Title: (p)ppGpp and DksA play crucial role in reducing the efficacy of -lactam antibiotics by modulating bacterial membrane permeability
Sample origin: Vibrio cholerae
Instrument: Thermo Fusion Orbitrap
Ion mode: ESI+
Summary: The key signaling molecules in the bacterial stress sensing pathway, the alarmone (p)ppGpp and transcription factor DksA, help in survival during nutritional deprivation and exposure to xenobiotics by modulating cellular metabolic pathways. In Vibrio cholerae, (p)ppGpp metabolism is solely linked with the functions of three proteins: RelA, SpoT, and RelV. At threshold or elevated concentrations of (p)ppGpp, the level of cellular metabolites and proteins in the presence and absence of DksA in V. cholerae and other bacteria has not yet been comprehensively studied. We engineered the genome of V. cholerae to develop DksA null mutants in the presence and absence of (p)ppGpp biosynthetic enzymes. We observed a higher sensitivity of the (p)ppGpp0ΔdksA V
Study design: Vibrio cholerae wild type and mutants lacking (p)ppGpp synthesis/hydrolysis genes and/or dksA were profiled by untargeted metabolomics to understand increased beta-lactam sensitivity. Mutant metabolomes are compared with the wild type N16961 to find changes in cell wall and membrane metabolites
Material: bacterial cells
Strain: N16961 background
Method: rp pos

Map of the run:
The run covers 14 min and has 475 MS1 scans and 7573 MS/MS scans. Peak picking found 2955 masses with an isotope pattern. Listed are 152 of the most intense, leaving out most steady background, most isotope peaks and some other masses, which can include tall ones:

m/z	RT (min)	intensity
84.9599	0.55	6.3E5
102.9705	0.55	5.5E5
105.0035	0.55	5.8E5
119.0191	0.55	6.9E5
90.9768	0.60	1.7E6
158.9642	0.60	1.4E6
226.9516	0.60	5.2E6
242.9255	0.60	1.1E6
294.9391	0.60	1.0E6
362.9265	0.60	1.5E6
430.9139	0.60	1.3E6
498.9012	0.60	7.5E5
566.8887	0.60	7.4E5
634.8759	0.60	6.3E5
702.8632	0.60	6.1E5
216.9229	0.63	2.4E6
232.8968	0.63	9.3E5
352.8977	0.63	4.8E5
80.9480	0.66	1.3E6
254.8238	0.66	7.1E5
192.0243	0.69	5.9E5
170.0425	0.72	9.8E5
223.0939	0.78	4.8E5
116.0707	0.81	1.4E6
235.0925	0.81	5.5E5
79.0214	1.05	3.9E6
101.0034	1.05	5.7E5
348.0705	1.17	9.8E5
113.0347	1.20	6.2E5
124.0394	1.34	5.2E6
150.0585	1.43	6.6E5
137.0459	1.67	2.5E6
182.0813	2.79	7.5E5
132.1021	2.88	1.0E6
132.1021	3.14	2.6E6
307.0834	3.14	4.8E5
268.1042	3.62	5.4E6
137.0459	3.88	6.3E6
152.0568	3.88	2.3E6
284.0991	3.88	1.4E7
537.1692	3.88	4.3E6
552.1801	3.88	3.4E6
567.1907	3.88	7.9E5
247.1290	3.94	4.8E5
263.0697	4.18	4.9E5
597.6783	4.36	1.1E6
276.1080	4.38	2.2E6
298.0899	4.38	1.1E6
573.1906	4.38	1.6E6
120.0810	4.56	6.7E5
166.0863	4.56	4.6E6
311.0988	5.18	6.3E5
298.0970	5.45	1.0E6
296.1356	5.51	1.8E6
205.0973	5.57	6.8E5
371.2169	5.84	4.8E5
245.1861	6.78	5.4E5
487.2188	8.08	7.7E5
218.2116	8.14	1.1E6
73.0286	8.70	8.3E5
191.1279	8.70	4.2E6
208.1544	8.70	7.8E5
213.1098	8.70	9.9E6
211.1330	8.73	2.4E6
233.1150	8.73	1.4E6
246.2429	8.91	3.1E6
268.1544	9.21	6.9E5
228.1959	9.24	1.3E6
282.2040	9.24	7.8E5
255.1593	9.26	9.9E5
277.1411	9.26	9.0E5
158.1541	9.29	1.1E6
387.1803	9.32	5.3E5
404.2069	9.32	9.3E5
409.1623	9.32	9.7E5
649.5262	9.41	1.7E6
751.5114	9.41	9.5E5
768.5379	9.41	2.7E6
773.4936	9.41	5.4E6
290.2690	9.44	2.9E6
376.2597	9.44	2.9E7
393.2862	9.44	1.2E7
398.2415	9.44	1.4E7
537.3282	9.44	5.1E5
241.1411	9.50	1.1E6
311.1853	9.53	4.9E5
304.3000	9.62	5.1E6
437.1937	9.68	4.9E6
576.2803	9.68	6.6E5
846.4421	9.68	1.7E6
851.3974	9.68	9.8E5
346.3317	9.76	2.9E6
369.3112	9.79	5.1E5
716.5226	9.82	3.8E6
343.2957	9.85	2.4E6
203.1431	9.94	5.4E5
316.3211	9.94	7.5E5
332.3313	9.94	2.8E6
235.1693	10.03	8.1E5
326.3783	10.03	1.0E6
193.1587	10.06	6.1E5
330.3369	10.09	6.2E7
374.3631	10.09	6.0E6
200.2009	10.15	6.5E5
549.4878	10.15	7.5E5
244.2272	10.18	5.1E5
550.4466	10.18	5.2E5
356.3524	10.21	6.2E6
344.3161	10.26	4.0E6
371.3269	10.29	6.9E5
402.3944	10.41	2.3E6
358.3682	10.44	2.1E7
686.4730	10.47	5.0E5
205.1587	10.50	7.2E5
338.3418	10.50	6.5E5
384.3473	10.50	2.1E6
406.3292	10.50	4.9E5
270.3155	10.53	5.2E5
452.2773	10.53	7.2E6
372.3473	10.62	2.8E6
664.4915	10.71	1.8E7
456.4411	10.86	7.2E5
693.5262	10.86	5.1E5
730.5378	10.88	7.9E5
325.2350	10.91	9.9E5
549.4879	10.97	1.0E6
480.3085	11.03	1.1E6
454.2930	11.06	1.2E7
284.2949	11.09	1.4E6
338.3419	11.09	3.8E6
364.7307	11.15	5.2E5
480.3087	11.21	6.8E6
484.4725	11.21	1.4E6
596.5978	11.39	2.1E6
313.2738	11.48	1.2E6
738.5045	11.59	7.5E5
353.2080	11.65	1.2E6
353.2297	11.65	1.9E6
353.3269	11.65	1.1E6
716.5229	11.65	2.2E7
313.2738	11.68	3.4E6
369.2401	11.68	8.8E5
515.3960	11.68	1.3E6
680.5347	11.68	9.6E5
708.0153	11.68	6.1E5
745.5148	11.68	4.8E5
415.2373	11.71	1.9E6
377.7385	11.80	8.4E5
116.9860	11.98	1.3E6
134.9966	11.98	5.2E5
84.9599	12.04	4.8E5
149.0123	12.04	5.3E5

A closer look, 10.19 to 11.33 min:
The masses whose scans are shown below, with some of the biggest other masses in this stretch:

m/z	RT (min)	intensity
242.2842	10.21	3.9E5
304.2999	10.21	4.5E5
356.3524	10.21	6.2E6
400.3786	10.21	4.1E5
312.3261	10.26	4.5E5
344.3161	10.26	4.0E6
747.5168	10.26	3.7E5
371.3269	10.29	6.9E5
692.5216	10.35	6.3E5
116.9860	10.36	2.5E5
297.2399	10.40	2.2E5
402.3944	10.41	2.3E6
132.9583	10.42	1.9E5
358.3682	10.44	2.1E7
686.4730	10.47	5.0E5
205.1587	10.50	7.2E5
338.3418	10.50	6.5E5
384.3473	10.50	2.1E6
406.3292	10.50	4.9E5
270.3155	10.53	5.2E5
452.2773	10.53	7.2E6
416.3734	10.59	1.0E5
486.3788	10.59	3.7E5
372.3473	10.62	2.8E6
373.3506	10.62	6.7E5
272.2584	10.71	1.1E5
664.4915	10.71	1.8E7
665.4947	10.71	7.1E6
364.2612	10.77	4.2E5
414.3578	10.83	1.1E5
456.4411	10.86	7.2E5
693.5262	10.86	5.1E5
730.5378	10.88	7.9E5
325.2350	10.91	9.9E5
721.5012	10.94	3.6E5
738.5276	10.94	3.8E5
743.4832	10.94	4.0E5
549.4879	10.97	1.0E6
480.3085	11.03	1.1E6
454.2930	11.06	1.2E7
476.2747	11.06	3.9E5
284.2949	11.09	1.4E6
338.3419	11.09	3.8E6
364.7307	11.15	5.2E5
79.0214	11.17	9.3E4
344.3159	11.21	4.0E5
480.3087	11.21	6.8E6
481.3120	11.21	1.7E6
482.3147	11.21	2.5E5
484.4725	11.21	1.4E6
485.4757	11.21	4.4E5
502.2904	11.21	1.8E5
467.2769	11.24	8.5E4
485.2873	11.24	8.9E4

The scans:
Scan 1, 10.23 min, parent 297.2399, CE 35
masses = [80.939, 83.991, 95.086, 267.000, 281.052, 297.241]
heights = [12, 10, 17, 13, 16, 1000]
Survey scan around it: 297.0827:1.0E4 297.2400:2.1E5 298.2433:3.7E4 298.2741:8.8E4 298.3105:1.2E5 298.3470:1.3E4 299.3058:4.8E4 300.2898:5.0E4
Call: Likely siloxane background ion. This scan alone may not settle the call.

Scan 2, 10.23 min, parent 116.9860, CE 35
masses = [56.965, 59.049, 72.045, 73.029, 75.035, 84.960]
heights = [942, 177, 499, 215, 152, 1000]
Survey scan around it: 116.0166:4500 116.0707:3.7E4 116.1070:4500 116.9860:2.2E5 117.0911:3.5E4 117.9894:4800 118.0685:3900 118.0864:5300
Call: Likely inorganic or metal-containing ion. This scan alone may not settle the call.

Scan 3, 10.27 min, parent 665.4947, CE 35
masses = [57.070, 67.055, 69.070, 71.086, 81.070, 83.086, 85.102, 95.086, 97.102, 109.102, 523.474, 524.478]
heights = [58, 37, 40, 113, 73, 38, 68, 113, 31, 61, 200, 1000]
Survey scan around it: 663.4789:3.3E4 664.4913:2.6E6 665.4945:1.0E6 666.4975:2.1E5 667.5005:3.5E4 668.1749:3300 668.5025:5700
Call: Ion formula C35H71NO8P+; adduct and structure open. The selected precursor is its M+1 isotope peak.

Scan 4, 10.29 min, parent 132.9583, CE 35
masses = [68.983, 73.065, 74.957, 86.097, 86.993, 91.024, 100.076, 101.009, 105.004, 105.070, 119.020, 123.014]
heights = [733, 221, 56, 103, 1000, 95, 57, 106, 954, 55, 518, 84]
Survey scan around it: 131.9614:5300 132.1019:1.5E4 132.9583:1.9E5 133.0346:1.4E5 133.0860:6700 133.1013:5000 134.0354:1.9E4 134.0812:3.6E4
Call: Unassigned.

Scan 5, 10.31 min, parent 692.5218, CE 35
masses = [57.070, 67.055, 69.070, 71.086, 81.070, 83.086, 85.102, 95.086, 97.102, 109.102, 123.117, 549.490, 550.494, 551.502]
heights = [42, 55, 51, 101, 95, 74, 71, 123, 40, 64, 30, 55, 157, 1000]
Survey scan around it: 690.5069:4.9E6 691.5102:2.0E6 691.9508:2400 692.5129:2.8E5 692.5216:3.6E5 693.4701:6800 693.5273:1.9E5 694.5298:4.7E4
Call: Ion formula C37H75NO8P+; adduct and structure open.

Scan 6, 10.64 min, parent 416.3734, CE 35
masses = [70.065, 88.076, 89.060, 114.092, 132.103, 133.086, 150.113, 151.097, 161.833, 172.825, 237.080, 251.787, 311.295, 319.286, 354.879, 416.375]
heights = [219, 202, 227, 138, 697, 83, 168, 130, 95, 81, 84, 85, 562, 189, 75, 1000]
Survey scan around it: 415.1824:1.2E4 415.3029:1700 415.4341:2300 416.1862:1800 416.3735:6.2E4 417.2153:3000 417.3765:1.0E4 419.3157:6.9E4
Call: C24H50NO4+; most likely C24H49NO4 as [M+H]+. No structure assigned. Class: Fatty Acyls.
Annotated peaks: 416.375 = precursor; 319.286 = C18H39O4+ loss of C6H11N; 311.295 = C20H39O2+; 151.097 = C6H15O4+; 150.113 = C6H16NO3+; 132.103 = C6H14NO2+; 114.092 = C6H12NO+; 88.076 = C4H10NO+; 70.065 = C4H8N+
Structure candidates for C24H49NO4 [M+H]+, most likely first: CCCCCCCCCCCCCCCCCC(=O)OCCN(CCO)CCO, p=0.46; other, p=0.54

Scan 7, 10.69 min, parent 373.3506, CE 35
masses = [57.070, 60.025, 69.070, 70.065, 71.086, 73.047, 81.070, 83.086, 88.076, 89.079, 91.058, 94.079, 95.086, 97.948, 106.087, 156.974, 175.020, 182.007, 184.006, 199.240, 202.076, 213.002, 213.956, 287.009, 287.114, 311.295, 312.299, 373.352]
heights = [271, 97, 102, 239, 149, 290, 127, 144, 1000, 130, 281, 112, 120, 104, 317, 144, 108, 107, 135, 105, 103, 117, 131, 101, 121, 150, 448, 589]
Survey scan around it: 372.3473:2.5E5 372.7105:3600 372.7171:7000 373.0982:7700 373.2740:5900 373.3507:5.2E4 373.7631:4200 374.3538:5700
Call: C22H46NO3+; most likely C22H45NO3 as [M+H]+. No structure assigned. Class: Fatty Acyls. The selected precursor is its M+1 isotope peak.

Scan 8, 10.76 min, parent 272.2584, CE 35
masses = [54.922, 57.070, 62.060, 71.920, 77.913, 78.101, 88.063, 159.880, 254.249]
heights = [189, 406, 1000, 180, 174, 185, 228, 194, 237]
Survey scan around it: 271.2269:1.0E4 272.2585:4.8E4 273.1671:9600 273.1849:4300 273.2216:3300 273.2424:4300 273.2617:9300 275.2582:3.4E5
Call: N-acylethanolamine; NAE 14:0; C16H33NO2; [M+H]+. Branching and the place of the chain on the backbone are not determined.
Annotated peaks: 254.249 = C16H32NO+ loss of H2O; 62.060 = C2H8NO+; 57.070 = C4H9+

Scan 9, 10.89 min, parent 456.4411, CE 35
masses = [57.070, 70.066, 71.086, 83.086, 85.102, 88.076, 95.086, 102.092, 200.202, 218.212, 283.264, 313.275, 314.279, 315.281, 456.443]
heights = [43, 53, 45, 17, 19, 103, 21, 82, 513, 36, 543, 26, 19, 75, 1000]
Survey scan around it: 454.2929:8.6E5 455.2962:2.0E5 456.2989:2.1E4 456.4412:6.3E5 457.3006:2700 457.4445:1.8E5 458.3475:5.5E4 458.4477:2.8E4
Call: Best ion formula, uncertain: C28H58NO3+.
Annotated peaks: 456.443 = precursor; 313.275 = C19H37O3+; 283.264 = C18H35O2+; 218.212 = C12H28NO2+; 200.202 = C12H26NO+; 71.086 = C5H11+; 57.070 = C4H9+

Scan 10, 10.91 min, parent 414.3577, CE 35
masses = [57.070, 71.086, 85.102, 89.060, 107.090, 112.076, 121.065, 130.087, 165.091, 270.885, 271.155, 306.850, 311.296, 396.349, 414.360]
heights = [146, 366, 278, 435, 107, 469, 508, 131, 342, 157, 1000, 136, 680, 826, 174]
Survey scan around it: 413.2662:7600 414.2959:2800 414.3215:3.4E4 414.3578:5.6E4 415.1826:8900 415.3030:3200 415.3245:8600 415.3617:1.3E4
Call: Ion formula C24H48NO4+; adduct and structure open.
Annotated peaks: 414.360 = precursor; 396.349 = C24H46NO3+ loss of H2O; 311.296 = C20H39O2+; 165.091 = C10H13O2+; 130.087 = C6H12NO2+; 121.065 = C8H9O+; 112.076 = C6H10NO+; 85.102 = C6H13+; 71.086 = C5H11+; 57.070 = C4H9+

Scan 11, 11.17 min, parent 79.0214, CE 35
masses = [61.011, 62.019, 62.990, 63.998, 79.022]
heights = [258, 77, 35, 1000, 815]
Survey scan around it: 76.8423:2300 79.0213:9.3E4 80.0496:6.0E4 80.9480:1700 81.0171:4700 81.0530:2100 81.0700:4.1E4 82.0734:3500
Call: Best structure, with high confidence: Dimethyl sulfoxide, C[S+](C)[O-] (C2H6OS, [M+H]+).
Annotated peaks: 79.022 = precursor; 61.011 = C2H5S+ loss of H2O
Structure candidates for C2H6OS [M+H]+, most likely first: Dimethyl sulfoxide, C[S+](C)[O-], p=0.90; other, p=0.10

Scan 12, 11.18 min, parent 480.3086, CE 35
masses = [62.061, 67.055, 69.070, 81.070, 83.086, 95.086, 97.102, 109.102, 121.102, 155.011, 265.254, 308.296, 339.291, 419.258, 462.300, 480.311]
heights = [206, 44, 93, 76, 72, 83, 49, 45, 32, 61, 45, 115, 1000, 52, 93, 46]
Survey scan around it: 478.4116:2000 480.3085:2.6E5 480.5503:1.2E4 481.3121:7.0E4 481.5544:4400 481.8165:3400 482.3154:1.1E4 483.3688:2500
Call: [M+H]+ of LPE 18:1, C23H46NO7P (rule-based lipid annotation).
Annotated peaks: 480.311 = precursor; 462.300 = C23H45NO6P+ loss of H2O; 419.258 = C21H40O6P+ loss of C2H7NO; 339.291 = C21H39O3+; 308.296 = C20H38NO+; 265.254 = C18H33O+; 155.011 = C3H8O5P+; 109.102 = C8H13+; 97.102 = C7H13+; 95.086 = C7H11+; 83.086 = C6H11+; 81.070 = C6H9+; 69.070 = C5H9+; 67.055 = C5H7+; 62.061 = C2H8NO+

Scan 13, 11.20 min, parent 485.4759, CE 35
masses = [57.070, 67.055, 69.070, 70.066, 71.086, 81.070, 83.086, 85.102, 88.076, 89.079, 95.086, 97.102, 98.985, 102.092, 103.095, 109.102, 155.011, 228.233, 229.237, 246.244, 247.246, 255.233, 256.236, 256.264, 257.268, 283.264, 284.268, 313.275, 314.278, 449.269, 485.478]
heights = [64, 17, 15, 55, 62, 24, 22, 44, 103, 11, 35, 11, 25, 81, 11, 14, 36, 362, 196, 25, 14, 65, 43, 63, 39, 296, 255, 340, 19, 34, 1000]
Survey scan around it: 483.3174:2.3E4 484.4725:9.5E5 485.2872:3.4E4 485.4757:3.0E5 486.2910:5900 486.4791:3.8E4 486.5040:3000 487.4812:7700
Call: Best ion formula, uncertain: C30H62NO3+. The selected precursor is its M+1 isotope peak.

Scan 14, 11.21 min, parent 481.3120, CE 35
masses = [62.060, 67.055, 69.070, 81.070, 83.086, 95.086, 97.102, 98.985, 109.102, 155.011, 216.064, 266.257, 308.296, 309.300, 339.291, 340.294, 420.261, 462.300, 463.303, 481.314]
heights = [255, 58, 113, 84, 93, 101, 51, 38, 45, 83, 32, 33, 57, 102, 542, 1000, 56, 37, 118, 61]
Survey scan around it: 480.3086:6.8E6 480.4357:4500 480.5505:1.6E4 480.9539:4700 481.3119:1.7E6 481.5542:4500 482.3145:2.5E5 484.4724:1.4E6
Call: Ion formula C23H47NO7P+; adduct and structure open. The selected precursor is its M+1 isotope peak.

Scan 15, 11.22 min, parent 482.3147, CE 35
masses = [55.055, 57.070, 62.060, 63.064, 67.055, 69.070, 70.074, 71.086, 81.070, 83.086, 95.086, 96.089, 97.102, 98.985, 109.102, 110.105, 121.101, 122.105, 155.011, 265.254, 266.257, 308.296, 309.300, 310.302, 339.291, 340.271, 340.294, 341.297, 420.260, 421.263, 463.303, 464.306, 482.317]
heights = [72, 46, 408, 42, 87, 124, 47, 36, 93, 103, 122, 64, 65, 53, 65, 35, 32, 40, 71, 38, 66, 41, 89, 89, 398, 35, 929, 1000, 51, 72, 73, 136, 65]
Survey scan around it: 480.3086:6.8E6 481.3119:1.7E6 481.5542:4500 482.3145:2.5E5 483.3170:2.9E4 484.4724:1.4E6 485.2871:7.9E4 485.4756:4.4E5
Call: Losses from the precursor: H2O to 464.306, C2H8NO4P to 341.297. Fragments with one fitting formula: 109.102 C8H13+, 97.102 C7H13+, 95.086 C7H11+, 83.086 C6H11+, 81.070 C6H9+, 69.070 C5H9+, 67.055 C5H7+, 62.060 C2H8NO+, 55.055 C4H7+.

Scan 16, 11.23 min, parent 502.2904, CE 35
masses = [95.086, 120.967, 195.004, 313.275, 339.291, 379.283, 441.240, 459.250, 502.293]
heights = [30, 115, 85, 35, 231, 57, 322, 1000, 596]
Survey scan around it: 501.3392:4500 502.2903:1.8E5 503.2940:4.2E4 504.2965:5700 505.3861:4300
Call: Comes out with scan 12, and together they fit one molecule, C23H46NO7P, as [M+H]+ there and [M+Na]+ here. [M+Na]+ of LPE 18:1, C23H46NO7P; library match, given at the level the spectrum supports. Double-bond position and branching are not determined. Belongs to lysophosphatidylethanolamine.
Annotated peaks: 502.293 = precursor; 459.250 = C21H41NaO7P+ loss of C2H5N; 441.240 = C21H39NaO6P+ loss of C2H7NO; 379.283 = C21H40NaO4+; 339.291 = C21H39O3+; 195.004 = C3H9NaO6P+

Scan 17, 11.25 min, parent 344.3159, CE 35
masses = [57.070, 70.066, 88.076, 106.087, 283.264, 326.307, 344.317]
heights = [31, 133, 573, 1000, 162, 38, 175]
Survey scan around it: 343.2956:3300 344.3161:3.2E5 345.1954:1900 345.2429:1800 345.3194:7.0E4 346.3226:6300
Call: Likely N,N-bis(2-hydroxyethyl)hexadecanamide, CCCCCCCCCCCCCCCC(=O)N(CCO)CCO or a close isomer (C20H41NO3, [M+H]+). Class: Fatty Acyls.
Annotated peaks: 344.317 = precursor; 283.264 = C18H35O2+ loss of C2H7NO; 106.087 = C4H12NO2+; 88.076 = C4H10NO+; 70.066 = C4H8N+

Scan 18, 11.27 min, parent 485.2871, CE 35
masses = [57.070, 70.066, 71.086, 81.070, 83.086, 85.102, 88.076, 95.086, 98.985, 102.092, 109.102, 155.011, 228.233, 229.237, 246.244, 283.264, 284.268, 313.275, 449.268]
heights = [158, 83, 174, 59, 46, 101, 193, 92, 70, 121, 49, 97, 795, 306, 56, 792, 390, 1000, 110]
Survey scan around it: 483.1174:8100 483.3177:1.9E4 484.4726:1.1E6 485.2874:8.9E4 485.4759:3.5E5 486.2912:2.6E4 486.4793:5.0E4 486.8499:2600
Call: Tentatively the lipid LPG 16:0 (C22H45O9P, [M+H]+). The spectrum may be mixed.
Annotated peaks: 449.268 = C22H42O7P+ loss of 2 H2O; 313.275 = C19H37O3+; 283.264 = C18H35O2+; 155.011 = C3H8O5P+; 109.102 = C8H13+; 98.985 = H4O4P+; 95.086 = C7H11+; 85.102 = C6H13+; 83.086 = C6H11+; 81.070 = C6H9+; 71.086 = C5H11+; 57.070 = C4H9+

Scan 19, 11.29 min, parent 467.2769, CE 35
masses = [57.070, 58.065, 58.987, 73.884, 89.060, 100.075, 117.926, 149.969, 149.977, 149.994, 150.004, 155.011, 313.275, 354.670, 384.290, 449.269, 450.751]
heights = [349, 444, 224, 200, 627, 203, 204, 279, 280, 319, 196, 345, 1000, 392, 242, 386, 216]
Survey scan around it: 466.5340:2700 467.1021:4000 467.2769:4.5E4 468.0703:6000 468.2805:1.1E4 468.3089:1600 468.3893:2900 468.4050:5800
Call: Best ion formula, uncertain: C22H44O8P+. This ion alone may not settle the call.

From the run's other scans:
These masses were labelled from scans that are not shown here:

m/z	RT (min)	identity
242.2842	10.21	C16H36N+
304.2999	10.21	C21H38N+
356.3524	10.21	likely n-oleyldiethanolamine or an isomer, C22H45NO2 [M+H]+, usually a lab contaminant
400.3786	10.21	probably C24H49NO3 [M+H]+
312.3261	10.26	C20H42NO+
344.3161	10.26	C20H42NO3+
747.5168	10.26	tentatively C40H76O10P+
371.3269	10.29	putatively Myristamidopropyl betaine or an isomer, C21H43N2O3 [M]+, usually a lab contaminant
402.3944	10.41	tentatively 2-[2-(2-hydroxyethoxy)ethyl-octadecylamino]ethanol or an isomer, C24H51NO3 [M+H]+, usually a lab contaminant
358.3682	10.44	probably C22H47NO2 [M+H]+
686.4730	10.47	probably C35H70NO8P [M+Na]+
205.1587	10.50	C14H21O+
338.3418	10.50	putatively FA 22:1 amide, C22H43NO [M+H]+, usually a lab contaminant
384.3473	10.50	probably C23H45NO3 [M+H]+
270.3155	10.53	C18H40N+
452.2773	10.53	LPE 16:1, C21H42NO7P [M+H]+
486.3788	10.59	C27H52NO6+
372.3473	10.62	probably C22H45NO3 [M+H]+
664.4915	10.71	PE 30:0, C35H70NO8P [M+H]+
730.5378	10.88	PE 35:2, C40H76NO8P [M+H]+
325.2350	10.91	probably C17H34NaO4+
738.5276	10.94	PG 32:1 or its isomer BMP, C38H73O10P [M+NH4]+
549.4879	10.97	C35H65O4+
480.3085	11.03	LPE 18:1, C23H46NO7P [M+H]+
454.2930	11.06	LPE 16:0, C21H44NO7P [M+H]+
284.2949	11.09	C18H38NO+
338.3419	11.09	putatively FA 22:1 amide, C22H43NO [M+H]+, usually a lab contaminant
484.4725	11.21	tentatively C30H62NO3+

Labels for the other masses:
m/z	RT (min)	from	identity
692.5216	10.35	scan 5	probably C37H75NO8P+
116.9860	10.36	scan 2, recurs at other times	probably an inorganic or metal-containing ion (perhaps background, or a peak's tail)
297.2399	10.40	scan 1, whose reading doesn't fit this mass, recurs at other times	unassigned (perhaps background, or a peak's tail)
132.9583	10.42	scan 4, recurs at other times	unassigned (perhaps background, or a peak's tail)
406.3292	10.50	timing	probably [M+Na]+ of the molecule that gives 384.3473 (C23H45NO3)
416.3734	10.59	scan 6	probably C24H49NO4 [M+H]+
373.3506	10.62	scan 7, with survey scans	probably an isotope peak of 372.3473
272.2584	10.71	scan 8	NAE 14:0, C16H33NO2 [M+H]+
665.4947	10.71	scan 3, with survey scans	probably an isotope peak of 664.4915
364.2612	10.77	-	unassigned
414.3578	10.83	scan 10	C24H48NO4+
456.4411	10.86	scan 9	tentatively C28H58NO3+
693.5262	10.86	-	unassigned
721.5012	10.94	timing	probably [M+H]+ of the molecule that gives 738.5276 (PG 32:1 or its isomer BMP)
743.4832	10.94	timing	probably [M+Na]+ of the molecule that gives 738.5276 (PG 32:1 or its isomer BMP)
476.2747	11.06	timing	probably [M+Na]+ of the molecule that gives 454.2930 (LPE 16:0)
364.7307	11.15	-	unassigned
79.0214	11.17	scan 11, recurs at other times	Dimethyl sulfoxide, C2H6OS [M+H]+, usually a lab contaminant (perhaps background, or a peak's tail)
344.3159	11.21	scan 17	likely N,N-bis(2-hydroxyethyl)hexadecanamide or an isomer, C20H41NO3 [M+H]+, usually a lab contaminant
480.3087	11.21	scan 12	LPE 18:1, C23H46NO7P [M+H]+
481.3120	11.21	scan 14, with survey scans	probably an isotope peak of 480.3087
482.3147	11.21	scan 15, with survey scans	probably an isotope peak of 480.3087
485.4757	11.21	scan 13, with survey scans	probably an isotope peak of 484.4725
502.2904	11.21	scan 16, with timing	probably [M+Na]+ of the molecule that gives 480.3087 (LPE 18:1)
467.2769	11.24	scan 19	tentatively C22H44O8P+
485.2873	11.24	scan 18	tentatively LPG 16:0, C22H45O9P [M+H]+ (the spectrum may be mixed)

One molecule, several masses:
- At 10.50 min, 2 masses probably come from one molecule, C23H45NO3: 384.3473 [M+H]+ and 406.3292 [M+Na]+.
- At 10.94 min, 3 masses probably come from one molecule, PG 32:1 or its isomer BMP (C38H73O10P): 738.5276 [M+NH4]+, 721.5012 [M+H]+ and 743.4832 [M+Na]+.
- At 11.06 min, 2 masses probably come from one molecule, LPE 16:0 (C21H44NO7P): 454.2930 [M+H]+ and 476.2747 [M+Na]+.
- At 11.21 min, 2 masses probably come from one molecule, LPE 18:1 (C23H46NO7P): 480.3087 [M+H]+ and 502.2904 [M+Na]+.